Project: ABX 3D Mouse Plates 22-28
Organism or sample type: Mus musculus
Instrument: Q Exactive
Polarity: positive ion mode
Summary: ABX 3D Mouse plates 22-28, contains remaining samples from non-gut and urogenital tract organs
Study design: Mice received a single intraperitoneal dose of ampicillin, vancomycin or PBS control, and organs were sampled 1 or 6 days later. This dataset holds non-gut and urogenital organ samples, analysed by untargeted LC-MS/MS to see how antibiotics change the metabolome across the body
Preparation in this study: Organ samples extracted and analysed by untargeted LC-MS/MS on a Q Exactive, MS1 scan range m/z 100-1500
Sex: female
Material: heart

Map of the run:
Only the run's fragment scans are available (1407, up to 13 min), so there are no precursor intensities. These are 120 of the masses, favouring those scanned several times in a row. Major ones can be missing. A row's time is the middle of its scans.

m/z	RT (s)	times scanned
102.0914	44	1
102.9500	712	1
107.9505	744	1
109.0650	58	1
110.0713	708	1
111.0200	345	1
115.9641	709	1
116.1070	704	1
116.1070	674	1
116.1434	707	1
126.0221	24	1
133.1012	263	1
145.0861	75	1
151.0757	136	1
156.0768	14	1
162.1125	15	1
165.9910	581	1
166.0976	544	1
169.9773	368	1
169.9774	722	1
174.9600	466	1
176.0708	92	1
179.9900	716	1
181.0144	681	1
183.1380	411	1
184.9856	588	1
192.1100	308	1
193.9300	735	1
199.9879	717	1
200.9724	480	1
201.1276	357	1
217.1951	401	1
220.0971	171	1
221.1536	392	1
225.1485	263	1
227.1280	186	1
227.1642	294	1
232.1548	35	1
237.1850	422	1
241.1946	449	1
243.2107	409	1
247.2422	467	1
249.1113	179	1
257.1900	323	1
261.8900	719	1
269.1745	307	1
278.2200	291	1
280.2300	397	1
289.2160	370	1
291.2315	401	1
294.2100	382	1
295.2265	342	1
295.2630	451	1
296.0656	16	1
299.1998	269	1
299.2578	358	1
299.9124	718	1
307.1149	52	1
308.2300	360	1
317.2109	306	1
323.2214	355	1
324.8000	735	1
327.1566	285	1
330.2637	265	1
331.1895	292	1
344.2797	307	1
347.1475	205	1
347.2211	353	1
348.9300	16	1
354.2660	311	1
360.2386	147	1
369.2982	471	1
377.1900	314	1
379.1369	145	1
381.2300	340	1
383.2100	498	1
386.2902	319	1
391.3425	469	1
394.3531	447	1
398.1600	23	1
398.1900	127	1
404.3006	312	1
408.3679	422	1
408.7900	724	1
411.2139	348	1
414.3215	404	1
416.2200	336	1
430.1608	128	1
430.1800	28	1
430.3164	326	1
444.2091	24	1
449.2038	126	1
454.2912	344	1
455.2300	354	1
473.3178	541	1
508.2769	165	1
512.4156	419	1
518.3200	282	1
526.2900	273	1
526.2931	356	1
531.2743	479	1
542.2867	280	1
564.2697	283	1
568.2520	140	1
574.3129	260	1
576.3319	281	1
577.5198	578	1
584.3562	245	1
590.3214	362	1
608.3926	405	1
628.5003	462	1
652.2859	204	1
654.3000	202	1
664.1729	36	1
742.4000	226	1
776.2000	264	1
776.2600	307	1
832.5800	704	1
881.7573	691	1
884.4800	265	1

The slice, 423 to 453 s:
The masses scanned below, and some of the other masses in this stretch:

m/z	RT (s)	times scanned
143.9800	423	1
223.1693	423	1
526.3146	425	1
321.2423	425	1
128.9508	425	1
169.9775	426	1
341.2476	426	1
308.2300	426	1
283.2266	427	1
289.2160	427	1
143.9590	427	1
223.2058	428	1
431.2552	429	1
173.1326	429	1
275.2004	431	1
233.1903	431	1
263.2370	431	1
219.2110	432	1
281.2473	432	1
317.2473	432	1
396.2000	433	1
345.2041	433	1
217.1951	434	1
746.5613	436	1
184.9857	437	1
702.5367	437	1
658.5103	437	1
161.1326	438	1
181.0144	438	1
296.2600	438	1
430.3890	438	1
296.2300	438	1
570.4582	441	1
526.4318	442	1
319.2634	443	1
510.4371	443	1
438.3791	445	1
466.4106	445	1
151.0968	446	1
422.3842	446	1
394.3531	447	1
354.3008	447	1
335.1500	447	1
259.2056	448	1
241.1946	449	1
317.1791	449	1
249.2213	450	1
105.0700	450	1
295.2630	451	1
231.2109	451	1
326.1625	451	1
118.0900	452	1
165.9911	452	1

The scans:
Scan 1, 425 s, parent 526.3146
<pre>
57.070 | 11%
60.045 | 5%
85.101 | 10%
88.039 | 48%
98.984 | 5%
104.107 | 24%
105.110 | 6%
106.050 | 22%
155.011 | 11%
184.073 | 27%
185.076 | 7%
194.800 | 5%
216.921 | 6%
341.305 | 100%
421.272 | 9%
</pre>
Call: A weak lead: LPS 18:0, C24H48NO9P, [M+H]+. Estimated probability 0.90.
Fragment ions: 57.070 = C4H9+; 60.045 = C2H6NO+; 85.101 = C6H13+; 88.039 = C3H6NO2+; 98.984 = H4O4P+; 104.107 = C5H14NO+; 106.050 = C3H8NO3+; 155.011 = C3H8O5P+; 184.073 = C5H15NO4P+; 341.305 = C21H41O3+; 421.272 = C21H42O6P+

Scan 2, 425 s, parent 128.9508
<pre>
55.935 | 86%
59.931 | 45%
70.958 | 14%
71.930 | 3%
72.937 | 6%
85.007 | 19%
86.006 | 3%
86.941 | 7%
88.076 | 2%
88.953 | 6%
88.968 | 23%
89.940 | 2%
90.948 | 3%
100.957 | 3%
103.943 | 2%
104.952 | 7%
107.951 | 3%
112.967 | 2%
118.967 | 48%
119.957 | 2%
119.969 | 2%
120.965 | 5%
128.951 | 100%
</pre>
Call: Likely inorganic or metal-containing ion. Estimated probability 0.80.

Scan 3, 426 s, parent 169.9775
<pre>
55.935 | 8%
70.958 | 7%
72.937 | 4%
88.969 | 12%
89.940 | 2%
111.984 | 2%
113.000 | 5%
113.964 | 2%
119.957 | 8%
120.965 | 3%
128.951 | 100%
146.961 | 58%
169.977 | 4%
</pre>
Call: Likely inorganic or metal-containing ion. Estimated probability 0.80.

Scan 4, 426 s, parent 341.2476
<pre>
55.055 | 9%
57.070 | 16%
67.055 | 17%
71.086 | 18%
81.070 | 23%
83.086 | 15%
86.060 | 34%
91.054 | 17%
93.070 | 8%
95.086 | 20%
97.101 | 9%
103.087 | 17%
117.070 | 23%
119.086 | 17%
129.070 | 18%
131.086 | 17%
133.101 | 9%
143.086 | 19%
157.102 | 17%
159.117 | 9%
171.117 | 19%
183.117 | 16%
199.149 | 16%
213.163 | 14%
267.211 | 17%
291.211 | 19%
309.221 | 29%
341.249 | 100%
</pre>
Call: Ion formula C23H33O2+; adduct and structure open. Estimated probability 1.00.
Fragment ions: 55.055 = C4H7+; 57.070 = C4H9+; 67.055 = C5H7+; 71.086 = C5H11+; 81.070 = C6H9+; 83.086 = C6H11+; 91.054 = C7H7+; 93.070 = C7H9+; 95.086 = C7H11+; 97.101 = C7H13+; 117.070 = C9H9+; 119.086 = C9H11+; 129.070 = C10H9+; 131.086 = C10H11+; 133.101 = C10H13+; 143.086 = C11H11+; 157.102 = C12H13+; 159.117 = C12H15+; 171.117 = C13H15+; 183.117 = C14H15+; 199.149 = C15H19+; 267.211 = C20H27+; 291.211 = C22H27+; 309.221 = C22H29O+; 341.249 = C23H33O2+ precursor

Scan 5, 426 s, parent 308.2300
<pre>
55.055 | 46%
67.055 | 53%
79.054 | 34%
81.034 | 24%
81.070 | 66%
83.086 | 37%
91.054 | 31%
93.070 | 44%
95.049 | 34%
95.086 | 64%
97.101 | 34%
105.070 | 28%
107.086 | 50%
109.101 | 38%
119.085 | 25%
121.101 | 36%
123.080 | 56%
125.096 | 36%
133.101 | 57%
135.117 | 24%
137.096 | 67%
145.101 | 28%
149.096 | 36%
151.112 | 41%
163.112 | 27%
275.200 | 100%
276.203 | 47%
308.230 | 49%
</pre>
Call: Best ion formula, uncertain: C19H31O3+. The selected precursor is its M+1 isotope peak. Estimated probability 0.67.

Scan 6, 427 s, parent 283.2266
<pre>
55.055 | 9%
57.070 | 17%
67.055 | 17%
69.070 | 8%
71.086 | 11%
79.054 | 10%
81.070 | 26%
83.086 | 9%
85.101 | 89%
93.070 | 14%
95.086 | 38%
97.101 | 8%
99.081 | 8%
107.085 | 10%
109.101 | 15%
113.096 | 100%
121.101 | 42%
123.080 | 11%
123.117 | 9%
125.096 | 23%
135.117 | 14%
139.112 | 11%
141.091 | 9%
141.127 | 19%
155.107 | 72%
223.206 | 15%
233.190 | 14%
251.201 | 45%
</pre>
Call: Ion formula C17H31O3+; adduct and structure open. Estimated probability 1.00.
Fragment ions: 55.055 = C4H7+; 57.070 = C4H9+; 67.055 = C5H7+; 69.070 = C5H9+; 71.086 = C5H11+; 79.054 = C6H7+; 81.070 = C6H9+; 83.086 = C6H11+; 85.101 = C6H13+; 93.070 = C7H9+; 95.086 = C7H11+; 97.101 = C7H13+; 99.081 = C6H11O+; 107.085 = C8H11+; 109.101 = C8H13+; 113.096 = C7H13O+; 121.101 = C9H13+; 123.080 = C8H11O+; 123.117 = C9H15+; 125.096 = C8H13O+; 135.117 = C10H15+; 139.112 = C9H15O+; 141.091 = C8H13O2+; 141.127 = C9H17O+; 155.107 = C9H15O2+; 223.206 = C15H27O+; 233.190 = C16H25O+; 251.201 = C16H27O2+

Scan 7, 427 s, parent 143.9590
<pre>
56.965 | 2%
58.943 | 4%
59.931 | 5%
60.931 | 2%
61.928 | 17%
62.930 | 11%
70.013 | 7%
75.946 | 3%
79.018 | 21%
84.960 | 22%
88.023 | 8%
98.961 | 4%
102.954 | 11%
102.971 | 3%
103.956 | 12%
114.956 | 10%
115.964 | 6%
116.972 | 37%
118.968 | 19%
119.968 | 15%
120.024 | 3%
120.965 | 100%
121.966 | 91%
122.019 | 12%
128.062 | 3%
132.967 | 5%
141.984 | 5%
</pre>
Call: Likely inorganic or metal-containing ion. Estimated probability 0.80.

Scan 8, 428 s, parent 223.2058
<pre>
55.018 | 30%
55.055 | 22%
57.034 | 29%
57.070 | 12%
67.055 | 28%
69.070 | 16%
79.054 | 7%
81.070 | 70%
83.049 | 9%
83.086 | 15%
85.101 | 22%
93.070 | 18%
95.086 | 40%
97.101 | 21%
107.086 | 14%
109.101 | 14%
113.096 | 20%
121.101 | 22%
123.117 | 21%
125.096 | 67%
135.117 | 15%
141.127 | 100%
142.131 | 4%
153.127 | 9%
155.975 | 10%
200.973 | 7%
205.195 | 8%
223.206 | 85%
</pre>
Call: Ion formula C15H27O+; adduct and structure open. Estimated probability 1.00.
Fragment ions: 55.018 = C3H3O+; 55.055 = C4H7+; 57.034 = C3H5O+; 57.070 = C4H9+; 67.055 = C5H7+; 69.070 = C5H9+; 79.054 = C6H7+; 81.070 = C6H9+; 83.049 = C5H7O+; 83.086 = C6H11+; 85.101 = C6H13+; 93.070 = C7H9+; 95.086 = C7H11+; 97.101 = C7H13+; 107.086 = C8H11+; 109.101 = C8H13+; 113.096 = C7H13O+; 121.101 = C9H13+; 123.117 = C9H15+; 125.096 = C8H13O+; 135.117 = C10H15+; 141.127 = C9H17O+; 153.127 = C10H17O+; 205.195 = C15H25+; 223.206 = C15H27O+ precursor

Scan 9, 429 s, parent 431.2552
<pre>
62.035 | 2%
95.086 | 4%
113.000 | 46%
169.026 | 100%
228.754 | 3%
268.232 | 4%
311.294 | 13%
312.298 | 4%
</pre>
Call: Ranked ion formulas (unconfirmed): C22H40O6P+, score 0.51; C24H40KO4+, score 0.12. If right, neutral C22H39O6P, [M+H]+. Under C22H40O6P+: assigned ions: 311.294 C20H39O2+, 169.026 C4H10O5P+, 113.000 CH6O4P+, 95.086 C7H11+.

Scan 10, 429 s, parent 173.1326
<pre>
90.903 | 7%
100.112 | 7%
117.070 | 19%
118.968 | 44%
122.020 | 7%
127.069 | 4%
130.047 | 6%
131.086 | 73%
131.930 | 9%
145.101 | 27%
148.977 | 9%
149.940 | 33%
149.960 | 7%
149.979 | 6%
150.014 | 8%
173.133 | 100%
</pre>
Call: Ion formula C13H17+; adduct and structure open. A better scan would help confirm this. Estimated probability 0.96.
Fragment ions: 117.070 = C9H9+; 131.086 = C10H11+; 145.101 = C11H13+; 173.133 = C13H17+ precursor

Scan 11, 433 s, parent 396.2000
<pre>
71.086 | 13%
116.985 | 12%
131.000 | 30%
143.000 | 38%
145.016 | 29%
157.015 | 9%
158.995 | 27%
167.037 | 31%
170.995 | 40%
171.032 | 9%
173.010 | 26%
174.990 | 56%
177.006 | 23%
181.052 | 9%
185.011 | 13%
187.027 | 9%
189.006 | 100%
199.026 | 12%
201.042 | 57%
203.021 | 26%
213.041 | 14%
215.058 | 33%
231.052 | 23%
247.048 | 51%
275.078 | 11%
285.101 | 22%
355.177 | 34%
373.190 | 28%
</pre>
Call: Fragments with one fitting formula: 71.086 C5H11+.

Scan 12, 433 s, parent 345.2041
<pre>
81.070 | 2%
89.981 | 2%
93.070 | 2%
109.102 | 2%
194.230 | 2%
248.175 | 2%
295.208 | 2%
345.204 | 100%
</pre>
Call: C19H30NaO4+; most likely C19H30O4 as [M+Na]+. No structure assigned. This ion alone may not settle the call. Estimated probability 0.71.
Fragment ions: 81.070 = C6H9+; 93.070 = C7H9+; 109.102 = C8H13+; 345.204 = C19H30NaO4+ precursor

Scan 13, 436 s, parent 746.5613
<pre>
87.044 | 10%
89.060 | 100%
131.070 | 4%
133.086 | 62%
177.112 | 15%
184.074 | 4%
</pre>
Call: Best ion formula, uncertain: C37H80NO13+. Estimated probability 0.66. Class: Organooxygen compounds.
Fragment ions: 87.044 = C4H7O2+; 89.060 = C4H9O2+; 133.086 = C6H13O3+; 177.112 = C8H17O4+
Ranked candidates for C37H76O13 [M+NH4]+: CCCCCCCCCCCCCOCCOCCOCCOCCOCCOCCOCCOCCOCCOCCOCCOCCO: 16%; CCCCCCCCCCCC(C)OCCOCCOCCOCCOCCOCCOCCOCCOCCOCCOCCOCCO (in silico): 6%; none of these: 78%

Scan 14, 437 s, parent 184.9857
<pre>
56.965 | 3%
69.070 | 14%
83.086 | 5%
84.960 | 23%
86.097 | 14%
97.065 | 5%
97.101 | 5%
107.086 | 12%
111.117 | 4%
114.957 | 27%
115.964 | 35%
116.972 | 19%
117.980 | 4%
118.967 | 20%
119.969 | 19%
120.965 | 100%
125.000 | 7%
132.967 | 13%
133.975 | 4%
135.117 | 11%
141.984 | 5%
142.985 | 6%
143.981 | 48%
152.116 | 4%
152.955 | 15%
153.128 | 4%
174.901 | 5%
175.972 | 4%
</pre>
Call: Likely inorganic or metal-containing ion. Estimated probability 0.80.

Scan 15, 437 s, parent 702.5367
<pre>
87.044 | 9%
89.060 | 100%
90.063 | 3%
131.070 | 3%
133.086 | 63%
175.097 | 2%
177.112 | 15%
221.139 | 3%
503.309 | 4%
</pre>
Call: Best ion formula, uncertain: C35H76NO12+. Estimated probability 0.58.
Fragment ions: 87.044 = C4H7O2+; 89.060 = C4H9O2+; 133.086 = C6H13O3+; 177.112 = C8H17O4+
Ranked candidates for C35H72O12 [M+NH4]+: CCCCCCCCCCCCCOCCOCCOCCOCCOCCOCCOCCOCCOCCOCCOCCO: 41%; none of these: 59%

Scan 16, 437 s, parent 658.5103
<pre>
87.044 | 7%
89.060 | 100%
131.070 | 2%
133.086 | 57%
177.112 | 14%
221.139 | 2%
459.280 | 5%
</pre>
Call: C33H72NO11+; most likely C33H68O11 as [M+NH4]+. No structure assigned. Estimated probability 0.78.
Fragment ions: 87.044 = C4H7O2+; 89.060 = C4H9O2+; 133.086 = C6H13O3+; 177.112 = C8H17O4+; 459.280 = C20H43O11+
Ranked candidates for C33H68O11 [M+NH4]+: C13-Alcohol-10-ethoxylate, CCCCCCCCCCCCCOCCOCCOCCOCCOCCOCCOCCOCCOCCOCCO: 23%; CCCCCCCCCCCC(C)OCCOCCOCCOCCOCCOCCOCCOCCOCCOCCO: 20%; CC(C)CCCCCCCCCCOCCOCCOCCOCCOCCOCCOCCOCCOCCOCCO: 5%; none of these: 52%

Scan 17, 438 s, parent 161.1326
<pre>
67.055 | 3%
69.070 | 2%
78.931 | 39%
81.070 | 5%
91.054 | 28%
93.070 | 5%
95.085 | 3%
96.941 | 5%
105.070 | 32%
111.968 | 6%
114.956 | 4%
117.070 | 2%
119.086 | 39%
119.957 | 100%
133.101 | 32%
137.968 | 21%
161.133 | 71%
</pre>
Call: Ion formula C12H17+; adduct and structure open.

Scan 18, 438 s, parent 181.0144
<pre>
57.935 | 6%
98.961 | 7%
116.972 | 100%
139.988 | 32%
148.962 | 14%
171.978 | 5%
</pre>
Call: Likely inorganic or metal-containing ion. Estimated probability 0.80.

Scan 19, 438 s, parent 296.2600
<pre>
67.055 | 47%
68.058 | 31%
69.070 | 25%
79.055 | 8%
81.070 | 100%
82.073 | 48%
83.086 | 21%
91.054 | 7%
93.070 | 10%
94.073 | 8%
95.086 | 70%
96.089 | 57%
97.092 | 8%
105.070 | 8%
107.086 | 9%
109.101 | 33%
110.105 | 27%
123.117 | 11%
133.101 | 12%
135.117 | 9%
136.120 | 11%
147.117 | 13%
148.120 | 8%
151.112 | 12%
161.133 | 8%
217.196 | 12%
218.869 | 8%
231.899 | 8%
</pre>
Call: Best ion formula, uncertain: C18H34NO2+. This ion alone may not settle the call. Estimated probability 0.51.
Fragment ions: 67.055 = C5H7+; 69.070 = C5H9+; 79.055 = C6H7+; 81.070 = C6H9+; 83.086 = C6H11+; 91.054 = C7H7+; 93.070 = C7H9+; 95.086 = C7H11+; 105.070 = C8H9+; 107.086 = C8H11+; 109.101 = C8H13+; 123.117 = C9H15+; 133.101 = C10H13+; 135.117 = C10H15+; 147.117 = C11H15+; 151.112 = C10H15O+; 161.133 = C12H17+; 217.196 = C16H25+

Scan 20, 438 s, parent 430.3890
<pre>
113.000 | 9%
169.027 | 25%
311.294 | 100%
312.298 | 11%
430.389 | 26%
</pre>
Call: Ion formula C25H52NO4+; adduct and structure open. A better scan would help confirm this. Estimated probability 0.96.
Fragment ions: 311.294 = C20H39O2+; 430.389 = C25H52NO4+ precursor

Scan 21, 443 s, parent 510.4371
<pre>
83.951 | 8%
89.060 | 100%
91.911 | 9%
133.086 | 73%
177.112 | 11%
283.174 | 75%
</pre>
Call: C27H60NO7+; most likely C27H56O7 as [M+NH4]+. No structure assigned. Estimated probability 0.96.
Ranked candidates for C27H56O7 [M+NH4]+: CCCCCCCCCCCCCCCOCCOCCOCCOCCOCCOCCO: 36%; CCCCCCCCCCCCCC(C)OCCOCCOCCOCCOCCOCCO (in silico): 7%; none of these: 57%

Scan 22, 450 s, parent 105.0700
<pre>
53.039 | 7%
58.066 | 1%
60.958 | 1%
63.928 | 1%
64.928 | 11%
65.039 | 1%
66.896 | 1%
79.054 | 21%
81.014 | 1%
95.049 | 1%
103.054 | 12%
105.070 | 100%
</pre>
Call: Ion formula C8H9+; adduct and structure open. Estimated probability 1.00.
Fragment ions: 53.039 = C4H5+; 65.039 = C5H5+; 79.054 = C6H7+; 105.070 = C8H9+ precursor

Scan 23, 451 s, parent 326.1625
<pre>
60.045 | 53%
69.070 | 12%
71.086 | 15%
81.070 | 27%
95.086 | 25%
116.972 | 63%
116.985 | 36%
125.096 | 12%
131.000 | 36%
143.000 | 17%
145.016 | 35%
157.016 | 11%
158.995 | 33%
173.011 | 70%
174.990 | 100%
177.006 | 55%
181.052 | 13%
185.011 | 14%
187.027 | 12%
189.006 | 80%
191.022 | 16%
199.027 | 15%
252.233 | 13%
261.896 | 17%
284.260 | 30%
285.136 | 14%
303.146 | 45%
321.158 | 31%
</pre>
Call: Fragments with one fitting formula: 125.096 C8H13O+, 95.086 C7H11+, 81.070 C6H9+, 71.086 C5H11+, 69.070 C5H9+, 60.045 C2H6NO+.

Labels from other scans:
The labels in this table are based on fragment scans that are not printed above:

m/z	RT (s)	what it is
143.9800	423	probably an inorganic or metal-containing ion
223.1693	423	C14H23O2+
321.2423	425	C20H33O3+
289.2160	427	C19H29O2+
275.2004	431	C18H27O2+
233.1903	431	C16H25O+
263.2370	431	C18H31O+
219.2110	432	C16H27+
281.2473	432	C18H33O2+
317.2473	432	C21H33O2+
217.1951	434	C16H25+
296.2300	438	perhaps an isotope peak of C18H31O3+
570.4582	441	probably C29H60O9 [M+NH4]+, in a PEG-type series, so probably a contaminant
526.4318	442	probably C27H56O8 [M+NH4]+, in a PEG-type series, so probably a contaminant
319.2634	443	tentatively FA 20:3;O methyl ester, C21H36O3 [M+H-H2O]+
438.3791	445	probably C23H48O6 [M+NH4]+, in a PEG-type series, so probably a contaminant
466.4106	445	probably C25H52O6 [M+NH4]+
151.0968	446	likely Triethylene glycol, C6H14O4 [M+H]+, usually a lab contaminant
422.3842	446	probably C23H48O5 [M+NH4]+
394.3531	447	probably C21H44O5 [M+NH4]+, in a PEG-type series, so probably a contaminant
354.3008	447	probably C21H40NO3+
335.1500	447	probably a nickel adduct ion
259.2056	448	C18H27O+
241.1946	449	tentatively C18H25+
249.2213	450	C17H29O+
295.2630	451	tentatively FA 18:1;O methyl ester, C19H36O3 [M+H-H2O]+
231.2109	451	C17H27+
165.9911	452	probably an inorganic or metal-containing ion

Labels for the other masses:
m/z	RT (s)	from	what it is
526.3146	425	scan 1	tentatively LPS 18:0, C24H48NO9P [M+H]+
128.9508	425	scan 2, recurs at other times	probably an inorganic or metal-containing ion (perhaps background, or a peak's tail)
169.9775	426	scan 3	probably an inorganic or metal-containing ion
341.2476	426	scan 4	C23H33O2+
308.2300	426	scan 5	perhaps an isotope peak of C19H31O3+
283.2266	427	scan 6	C17H31O3+
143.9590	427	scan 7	probably an inorganic or metal-containing ion
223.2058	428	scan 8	C15H27O+
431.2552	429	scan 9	no label
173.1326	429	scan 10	probably C13H17+
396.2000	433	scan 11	no label
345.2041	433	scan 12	probably C19H30O4 [M+Na]+
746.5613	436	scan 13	tentatively C37H80NO13+
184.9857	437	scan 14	probably an inorganic or metal-containing ion
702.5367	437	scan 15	tentatively C35H76NO12+
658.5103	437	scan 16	probably C33H68O11 [M+NH4]+
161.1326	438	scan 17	probably C12H17+
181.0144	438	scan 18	probably an inorganic or metal-containing ion
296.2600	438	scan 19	tentatively C18H34NO2+
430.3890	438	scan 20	probably C25H52NO4+
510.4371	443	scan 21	probably C27H56O7 [M+NH4]+
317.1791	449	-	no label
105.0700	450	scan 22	C8H9+
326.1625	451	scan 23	no label
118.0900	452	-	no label